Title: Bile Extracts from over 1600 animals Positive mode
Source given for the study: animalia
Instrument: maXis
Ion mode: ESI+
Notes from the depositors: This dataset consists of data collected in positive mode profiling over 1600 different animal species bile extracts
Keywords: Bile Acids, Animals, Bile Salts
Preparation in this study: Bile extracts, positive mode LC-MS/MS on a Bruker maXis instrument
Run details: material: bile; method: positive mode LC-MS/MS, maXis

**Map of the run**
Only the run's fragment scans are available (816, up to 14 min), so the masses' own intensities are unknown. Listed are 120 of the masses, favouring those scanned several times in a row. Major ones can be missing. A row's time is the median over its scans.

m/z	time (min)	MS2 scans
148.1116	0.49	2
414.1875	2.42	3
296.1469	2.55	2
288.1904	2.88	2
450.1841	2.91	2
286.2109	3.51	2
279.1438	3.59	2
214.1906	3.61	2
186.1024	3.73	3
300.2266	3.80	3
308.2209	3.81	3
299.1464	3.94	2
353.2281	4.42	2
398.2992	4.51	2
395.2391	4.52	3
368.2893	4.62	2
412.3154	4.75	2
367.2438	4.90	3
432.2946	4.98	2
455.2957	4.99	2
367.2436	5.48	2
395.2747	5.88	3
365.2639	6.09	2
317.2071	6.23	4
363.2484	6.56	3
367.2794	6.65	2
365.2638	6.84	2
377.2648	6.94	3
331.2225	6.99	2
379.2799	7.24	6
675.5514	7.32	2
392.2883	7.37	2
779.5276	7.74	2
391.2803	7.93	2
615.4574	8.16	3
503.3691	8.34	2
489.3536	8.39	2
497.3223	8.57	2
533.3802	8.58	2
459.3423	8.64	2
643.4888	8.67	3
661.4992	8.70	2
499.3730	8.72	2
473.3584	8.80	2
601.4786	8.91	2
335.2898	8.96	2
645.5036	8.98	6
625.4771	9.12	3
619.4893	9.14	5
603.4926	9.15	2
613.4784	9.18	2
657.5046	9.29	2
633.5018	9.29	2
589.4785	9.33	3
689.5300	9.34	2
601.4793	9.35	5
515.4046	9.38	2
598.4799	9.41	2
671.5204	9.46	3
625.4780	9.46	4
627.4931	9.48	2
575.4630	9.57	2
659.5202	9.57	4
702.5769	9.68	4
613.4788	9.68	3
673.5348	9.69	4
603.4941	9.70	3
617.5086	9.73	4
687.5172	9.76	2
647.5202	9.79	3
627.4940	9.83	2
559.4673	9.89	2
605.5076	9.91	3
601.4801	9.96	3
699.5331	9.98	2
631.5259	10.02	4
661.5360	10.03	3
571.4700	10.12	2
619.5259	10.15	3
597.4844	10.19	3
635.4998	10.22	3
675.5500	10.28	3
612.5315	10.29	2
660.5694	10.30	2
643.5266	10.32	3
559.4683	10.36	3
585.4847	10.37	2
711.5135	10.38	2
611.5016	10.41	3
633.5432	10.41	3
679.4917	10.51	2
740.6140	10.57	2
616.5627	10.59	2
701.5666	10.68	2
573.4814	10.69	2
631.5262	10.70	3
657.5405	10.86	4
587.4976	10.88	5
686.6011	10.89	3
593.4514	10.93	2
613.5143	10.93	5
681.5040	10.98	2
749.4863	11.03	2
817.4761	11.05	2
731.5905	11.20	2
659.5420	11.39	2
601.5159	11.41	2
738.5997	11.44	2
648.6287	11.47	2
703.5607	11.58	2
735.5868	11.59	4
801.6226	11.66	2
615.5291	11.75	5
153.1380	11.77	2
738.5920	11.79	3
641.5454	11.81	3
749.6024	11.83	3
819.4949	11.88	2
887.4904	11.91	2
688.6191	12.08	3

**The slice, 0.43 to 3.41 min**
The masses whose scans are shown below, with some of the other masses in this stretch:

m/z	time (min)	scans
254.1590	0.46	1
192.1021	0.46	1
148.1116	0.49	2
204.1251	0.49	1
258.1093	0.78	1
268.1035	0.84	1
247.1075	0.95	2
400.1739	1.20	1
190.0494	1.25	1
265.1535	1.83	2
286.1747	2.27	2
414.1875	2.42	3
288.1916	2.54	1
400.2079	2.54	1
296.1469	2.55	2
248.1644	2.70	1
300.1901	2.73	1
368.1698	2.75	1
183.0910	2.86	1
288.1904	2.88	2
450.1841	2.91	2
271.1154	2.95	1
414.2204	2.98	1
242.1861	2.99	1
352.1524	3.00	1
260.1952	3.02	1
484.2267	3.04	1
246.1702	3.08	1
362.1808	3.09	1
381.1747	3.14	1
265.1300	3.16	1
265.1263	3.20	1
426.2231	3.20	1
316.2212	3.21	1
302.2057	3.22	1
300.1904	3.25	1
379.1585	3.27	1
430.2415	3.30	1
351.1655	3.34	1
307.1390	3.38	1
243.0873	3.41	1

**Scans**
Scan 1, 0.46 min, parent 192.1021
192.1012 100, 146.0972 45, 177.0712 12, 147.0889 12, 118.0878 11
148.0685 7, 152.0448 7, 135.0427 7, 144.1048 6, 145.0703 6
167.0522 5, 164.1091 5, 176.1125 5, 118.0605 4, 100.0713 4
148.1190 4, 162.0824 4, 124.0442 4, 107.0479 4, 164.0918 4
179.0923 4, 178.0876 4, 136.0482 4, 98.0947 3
Tentative composition C11H14NO2+.

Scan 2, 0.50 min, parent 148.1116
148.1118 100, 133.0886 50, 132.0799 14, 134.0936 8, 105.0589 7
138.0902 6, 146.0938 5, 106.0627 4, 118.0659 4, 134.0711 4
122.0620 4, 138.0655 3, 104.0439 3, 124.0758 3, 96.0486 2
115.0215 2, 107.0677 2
Tentative composition C10H14N+. The call may need more than this one scan.
Chance of each structure for C10H13N [M+H]+: Actinidine, Cc1cncc2c1CCC2C, p=0.14; none of these, p=0.86
Annotated peaks: 118.0659 C8H8N+; 132.0799 C9H10N+; 148.1118 C10H14N+ precursor

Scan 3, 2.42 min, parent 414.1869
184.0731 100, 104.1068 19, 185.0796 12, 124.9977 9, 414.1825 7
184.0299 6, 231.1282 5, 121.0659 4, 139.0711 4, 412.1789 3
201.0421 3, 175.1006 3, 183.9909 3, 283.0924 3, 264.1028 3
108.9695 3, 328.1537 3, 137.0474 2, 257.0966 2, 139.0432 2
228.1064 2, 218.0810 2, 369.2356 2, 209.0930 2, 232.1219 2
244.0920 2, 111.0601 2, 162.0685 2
Tentatively the lipid LPC 8:1;O2 (C16H32NO9P, [M+H]+).
Annotated peaks: 104.1068 C5H14NO+; 121.0659 C8H9O+; 184.0731 C5H15NO4P+; 185.0796 C9H13O4+

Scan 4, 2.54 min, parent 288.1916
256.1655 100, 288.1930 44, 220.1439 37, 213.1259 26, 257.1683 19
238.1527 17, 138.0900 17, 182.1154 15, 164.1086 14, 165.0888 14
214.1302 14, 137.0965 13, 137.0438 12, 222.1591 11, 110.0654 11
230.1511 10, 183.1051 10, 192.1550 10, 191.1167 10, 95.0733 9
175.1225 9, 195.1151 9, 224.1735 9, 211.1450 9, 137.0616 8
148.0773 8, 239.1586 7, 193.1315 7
C13H26N3O4+; most likely C13H25N3O4 as [M+H]+. No structure assigned. This scan alone may not settle the call.
Chance of each structure for C13H25N3O4 [M+H]+: Val-Gly-Ile, CCC(C)C(NC(=O)CNC(=O)C(N)C(C)C)C(=O)O, p=0.08; Gly-Val-Ile, CCC(C)C(NC(=O)C(NC(=O)CN)C(C)C)C(=O)O, p=0.05; Gly-Ile-Val, CCC(C)C(NC(=O)CN)C(=O)NC(C(=O)O)C(C)C, p=0.04; none of these, p=0.83
Annotated peaks: 137.0965 C9H13O+; 138.0900 C8H12NO+; 175.1225 C11H15N2+; 191.1167 C11H15N2O+; 193.1315 C11H17N2O+; 211.1450 C11H19N2O2+; 220.1439 C12H18N3O+; 222.1591 C12H20N3O+; 224.1735 C12H22N3O+; 238.1527 C12H20N3O2+; 256.1655 C12H22N3O3+; 288.1930 C13H26N3O4+ precursor

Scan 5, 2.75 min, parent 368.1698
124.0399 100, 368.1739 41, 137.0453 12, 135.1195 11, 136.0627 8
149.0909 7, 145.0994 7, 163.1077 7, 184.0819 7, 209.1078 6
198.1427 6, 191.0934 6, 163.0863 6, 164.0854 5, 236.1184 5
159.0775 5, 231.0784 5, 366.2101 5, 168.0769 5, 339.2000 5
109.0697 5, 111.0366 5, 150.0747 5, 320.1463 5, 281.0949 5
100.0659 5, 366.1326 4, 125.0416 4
Small ions: 149.0909 C5H13N2O3+. Candidate ion formulas, none certain: C19H22N5O3+ 0.08.

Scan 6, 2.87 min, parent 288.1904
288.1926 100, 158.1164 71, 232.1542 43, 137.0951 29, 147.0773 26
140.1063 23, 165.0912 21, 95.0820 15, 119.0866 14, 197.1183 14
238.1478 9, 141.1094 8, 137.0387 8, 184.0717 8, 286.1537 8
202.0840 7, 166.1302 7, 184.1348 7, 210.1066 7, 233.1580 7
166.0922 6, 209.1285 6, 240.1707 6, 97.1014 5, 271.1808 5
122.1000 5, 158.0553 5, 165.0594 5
Small ions: 97.1014 C7H13+. Candidate ion formulas, none certain: C13H26N3O4+ 0.34.

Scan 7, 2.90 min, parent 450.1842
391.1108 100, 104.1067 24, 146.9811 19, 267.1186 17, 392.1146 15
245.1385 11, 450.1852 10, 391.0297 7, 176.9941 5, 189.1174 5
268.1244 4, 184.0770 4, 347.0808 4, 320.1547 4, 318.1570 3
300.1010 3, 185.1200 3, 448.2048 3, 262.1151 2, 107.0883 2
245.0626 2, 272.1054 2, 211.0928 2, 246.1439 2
Likely the lipid LPC 9:1;O2 (C17H34NO9P, [M+Na]+).
Annotated peaks: 104.1067 C5H14NO+; 146.9811 C2H5NaO4P+; 245.1385 C12H21O5+; 267.1186 C12H20NaO5+; 391.1108 C14H25NaO9P+; 450.1852 C17H34NNaO9P+ precursor

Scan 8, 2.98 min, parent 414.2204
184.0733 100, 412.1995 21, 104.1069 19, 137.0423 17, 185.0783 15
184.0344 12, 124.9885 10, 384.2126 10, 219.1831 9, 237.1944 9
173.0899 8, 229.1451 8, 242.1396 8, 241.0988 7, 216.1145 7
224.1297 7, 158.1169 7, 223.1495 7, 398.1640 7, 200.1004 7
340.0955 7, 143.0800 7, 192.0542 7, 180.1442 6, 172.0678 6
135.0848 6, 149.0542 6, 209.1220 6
Tentatively the lipid LPC 9:0;O (C17H36NO8P, [M+H]+). This scan alone may not settle the call.
Annotated peaks: 104.1069 C5H14NO+; 158.1169 C8H16NO2+; 184.0733 C5H15NO4P+; 223.1495 C17H19+; 224.1297 C12H18NO3+; 384.2126 C16H35NO7P+

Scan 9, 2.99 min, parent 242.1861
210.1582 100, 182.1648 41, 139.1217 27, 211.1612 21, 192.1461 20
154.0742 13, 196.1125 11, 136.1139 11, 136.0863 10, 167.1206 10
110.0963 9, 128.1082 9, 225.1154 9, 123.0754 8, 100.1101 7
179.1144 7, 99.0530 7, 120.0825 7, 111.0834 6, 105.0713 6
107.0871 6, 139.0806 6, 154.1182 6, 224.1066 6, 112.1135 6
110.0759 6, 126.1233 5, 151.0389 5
Precursor loses C2H4O2 to 182.1648. Small ions: 128.1082 C7H14NO+, 110.0963 C7H12N+. Candidate ion formulas, none certain: C12H24N3O2+ 0.12.

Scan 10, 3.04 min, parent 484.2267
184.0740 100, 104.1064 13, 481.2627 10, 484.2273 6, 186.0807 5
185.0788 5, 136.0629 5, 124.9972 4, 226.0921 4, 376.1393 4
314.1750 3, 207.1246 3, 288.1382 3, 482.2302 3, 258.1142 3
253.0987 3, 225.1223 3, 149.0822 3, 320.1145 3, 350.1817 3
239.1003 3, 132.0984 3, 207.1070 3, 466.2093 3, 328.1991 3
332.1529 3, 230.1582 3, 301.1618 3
Tentatively the lipid PC 12:1;O2 (C20H38NO10P, [M+H]+). This scan alone may not settle the call.
Annotated peaks: 104.1064 C5H14NO+; 226.0921 C7H16NO7+; 484.2273 C20H39NO10P+ precursor

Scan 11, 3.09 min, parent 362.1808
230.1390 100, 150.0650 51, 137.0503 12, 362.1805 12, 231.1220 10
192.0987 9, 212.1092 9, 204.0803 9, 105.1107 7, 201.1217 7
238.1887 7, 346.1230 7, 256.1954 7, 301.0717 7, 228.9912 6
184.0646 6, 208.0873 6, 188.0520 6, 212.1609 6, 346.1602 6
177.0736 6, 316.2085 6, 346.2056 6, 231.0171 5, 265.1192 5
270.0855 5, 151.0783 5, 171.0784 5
C17H24N5O4+; most likely C17H23N5O4 as [M+H]+. No structure assigned.
Chance of each structure for C17H23N5O4 [M+H]+: CCCCC#Cc1nc(NC)c2ncn(C3OC(CO)C(O)C3O)c2n1, p=0.44; OCC1OC(n2cnc3c(NC4CC5CCC4C5)ncnc32)C(O)C1O, p=0.07; none of these, p=0.49
Annotated peaks: 150.0650 C7H8N3O+; 192.0987 C6H14N3O4+; 204.0803 C15H10N+; 230.1390 C12H16N5+; 231.1220 C12H15N4O+; 265.1192 C13H17N2O4+; 270.0855 C14H12N3O3+; 362.1805 C17H24N5O4+ precursor

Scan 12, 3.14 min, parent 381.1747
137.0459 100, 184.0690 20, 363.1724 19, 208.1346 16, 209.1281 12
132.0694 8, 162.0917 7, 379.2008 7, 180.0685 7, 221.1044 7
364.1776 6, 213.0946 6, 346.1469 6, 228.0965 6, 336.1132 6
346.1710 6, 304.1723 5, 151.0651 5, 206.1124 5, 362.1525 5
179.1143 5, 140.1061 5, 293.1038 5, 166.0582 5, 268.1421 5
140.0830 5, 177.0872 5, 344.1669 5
Tentative composition C20H26N2NaO4+. This ion alone may not settle the call.
Annotated peaks: 140.1061 C8H14NO+; 162.0917 C10H12NO+; 179.1143 C8H16N2NaO+; 208.1346 C12H18NO2+; 221.1044 C13H14N2Na+

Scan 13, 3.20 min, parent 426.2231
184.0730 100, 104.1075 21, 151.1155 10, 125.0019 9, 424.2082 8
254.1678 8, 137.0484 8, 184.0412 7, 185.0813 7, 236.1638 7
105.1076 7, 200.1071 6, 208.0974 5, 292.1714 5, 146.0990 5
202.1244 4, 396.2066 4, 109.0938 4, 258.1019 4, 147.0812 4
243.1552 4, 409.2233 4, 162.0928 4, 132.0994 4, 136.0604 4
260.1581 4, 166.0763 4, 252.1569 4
Tentative composition C18H37NO8P+.
Annotated peaks: 104.1075 C5H14NO+; 184.0730 C5H15NO4P+; 185.0813 C9H13O4+; 200.1071 C13H14NO+; 208.0974 C11H14NO3+

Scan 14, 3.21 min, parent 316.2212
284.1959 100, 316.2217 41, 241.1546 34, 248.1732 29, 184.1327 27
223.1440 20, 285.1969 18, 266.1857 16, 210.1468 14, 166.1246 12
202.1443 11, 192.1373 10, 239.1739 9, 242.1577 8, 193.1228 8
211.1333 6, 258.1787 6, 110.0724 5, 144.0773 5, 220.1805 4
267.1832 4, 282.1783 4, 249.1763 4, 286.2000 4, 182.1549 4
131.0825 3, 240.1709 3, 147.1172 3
Precursor loses CH4O to 284.1959. Candidate ion formulas, none certain: C15H30N3O4+ 0.19.

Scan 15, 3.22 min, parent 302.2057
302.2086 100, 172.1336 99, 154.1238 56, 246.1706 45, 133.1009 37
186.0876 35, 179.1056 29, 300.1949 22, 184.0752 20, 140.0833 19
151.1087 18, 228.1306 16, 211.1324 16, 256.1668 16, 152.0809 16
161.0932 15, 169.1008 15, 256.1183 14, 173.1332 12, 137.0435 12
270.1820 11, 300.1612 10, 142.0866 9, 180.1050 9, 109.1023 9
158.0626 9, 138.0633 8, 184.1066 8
Small ions: 154.1238 C9H16NO+, 109.1023 C8H13+. Candidate ion formulas, none certain: C14H28N3O4+ 0.22.

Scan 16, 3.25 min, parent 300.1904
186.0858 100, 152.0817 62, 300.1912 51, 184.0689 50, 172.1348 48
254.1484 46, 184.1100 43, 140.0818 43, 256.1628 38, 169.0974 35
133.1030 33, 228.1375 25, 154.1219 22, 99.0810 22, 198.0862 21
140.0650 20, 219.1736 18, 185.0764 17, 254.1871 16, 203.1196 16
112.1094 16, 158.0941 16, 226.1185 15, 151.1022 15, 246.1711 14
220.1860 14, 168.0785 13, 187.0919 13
Precursor loses CH2O2 to 254.1871, C2H6O to 254.1484.

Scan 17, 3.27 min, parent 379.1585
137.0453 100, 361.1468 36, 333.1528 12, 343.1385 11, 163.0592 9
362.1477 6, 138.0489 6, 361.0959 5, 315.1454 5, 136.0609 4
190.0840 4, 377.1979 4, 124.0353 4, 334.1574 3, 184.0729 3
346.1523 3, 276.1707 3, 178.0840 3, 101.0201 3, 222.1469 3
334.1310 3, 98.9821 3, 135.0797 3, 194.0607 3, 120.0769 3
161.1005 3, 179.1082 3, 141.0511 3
Precursor loses H2O to 361.1468, 2 H2O to 343.1385, CH2O2 to 333.1528. Candidate ion formulas, none certain: C17H23N4O6+ 0.12.

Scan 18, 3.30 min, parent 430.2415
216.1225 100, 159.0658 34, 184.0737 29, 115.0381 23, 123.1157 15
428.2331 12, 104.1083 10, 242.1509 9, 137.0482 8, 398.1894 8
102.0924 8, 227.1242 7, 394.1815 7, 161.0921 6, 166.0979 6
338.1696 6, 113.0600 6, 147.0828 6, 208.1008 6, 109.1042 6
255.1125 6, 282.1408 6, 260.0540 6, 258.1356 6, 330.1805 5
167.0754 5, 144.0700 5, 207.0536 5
Likely COC(=O)CCC(=O)OCCN1C(C)(C)CC(OC(=O)CCC(=O)OC)CC1(C)C (C21H35NO8, [M+H]+). This scan alone may not settle the call.
Chance of each structure for C21H35NO8 [M+H]+: COC(=O)CCC(=O)OCCN1C(C)(C)CC(OC(=O)CCC(=O)OC)CC1(C)C, p=0.73; none of these, p=0.27
Annotated peaks: 102.0924 C5H12NO+; 104.1083 C5H14NO+; 113.0600 C6H9O2+; 115.0381 C5H7O3+; 123.1157 C9H15+; 159.0658 C7H11O4+; 216.1225 C10H18NO4+; 258.1356 C12H20NO5+

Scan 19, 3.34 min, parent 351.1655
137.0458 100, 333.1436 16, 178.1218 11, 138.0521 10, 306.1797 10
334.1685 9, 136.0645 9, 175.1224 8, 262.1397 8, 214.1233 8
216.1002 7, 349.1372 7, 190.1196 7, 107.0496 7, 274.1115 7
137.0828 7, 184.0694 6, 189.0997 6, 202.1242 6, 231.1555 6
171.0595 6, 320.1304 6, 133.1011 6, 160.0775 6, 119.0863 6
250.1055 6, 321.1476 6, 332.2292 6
Small ions: 133.1011 C10H13+, 119.0863 C9H11+.

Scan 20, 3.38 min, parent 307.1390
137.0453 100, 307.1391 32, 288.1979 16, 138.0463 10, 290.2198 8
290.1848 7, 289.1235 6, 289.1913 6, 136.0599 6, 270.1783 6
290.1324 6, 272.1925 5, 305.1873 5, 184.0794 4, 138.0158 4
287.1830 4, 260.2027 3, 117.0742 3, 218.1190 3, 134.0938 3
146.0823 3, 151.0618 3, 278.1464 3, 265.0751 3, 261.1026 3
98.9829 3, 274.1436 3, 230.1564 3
Candidate ion formulas, none certain: C14H19N4O4+ 0.13.

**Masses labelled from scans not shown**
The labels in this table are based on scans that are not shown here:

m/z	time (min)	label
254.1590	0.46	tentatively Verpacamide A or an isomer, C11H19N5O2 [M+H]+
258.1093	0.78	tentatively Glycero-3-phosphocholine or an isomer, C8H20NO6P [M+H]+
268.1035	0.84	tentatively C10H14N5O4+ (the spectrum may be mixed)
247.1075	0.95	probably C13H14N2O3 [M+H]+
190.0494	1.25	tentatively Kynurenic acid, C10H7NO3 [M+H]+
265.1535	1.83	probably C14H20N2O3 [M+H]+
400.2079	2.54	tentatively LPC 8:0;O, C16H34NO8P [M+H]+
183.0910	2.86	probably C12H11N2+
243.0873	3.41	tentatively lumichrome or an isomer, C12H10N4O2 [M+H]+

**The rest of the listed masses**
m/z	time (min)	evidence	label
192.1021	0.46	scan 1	tentatively C11H14NO2+
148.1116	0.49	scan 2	tentatively C10H14N+
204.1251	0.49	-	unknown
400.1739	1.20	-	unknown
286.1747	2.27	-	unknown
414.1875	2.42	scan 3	tentatively LPC 8:1;O2, C16H32NO9P [M+H]+
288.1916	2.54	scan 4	probably C13H25N3O4 [M+H]+
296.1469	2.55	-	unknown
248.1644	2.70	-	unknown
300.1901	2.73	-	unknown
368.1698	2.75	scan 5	unknown
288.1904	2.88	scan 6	unknown
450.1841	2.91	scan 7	likely LPC 9:1;O2, C17H34NO9P [M+Na]+
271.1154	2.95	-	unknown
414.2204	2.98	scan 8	tentatively LPC 9:0;O, C17H36NO8P [M+H]+
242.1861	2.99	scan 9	unknown
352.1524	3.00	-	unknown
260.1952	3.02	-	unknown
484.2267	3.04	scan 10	tentatively PC 12:1;O2, C20H38NO10P [M+H]+
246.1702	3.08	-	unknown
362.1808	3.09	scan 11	probably C17H23N5O4 [M+H]+
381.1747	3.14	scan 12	tentatively C20H26N2NaO4+
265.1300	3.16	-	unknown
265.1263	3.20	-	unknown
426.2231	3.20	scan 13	tentatively C18H37NO8P+
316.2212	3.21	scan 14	unknown
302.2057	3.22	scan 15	unknown
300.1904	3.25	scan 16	unknown
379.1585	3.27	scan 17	unknown
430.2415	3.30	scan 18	likely COC(=O)CCC(=O)OCCN1C(C)(C)CC(OC(=O)CCC(=O)OC)CC1(C)C, C21H35NO8 [M+H]+, usually a lab contaminant
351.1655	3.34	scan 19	unknown
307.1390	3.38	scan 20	unknown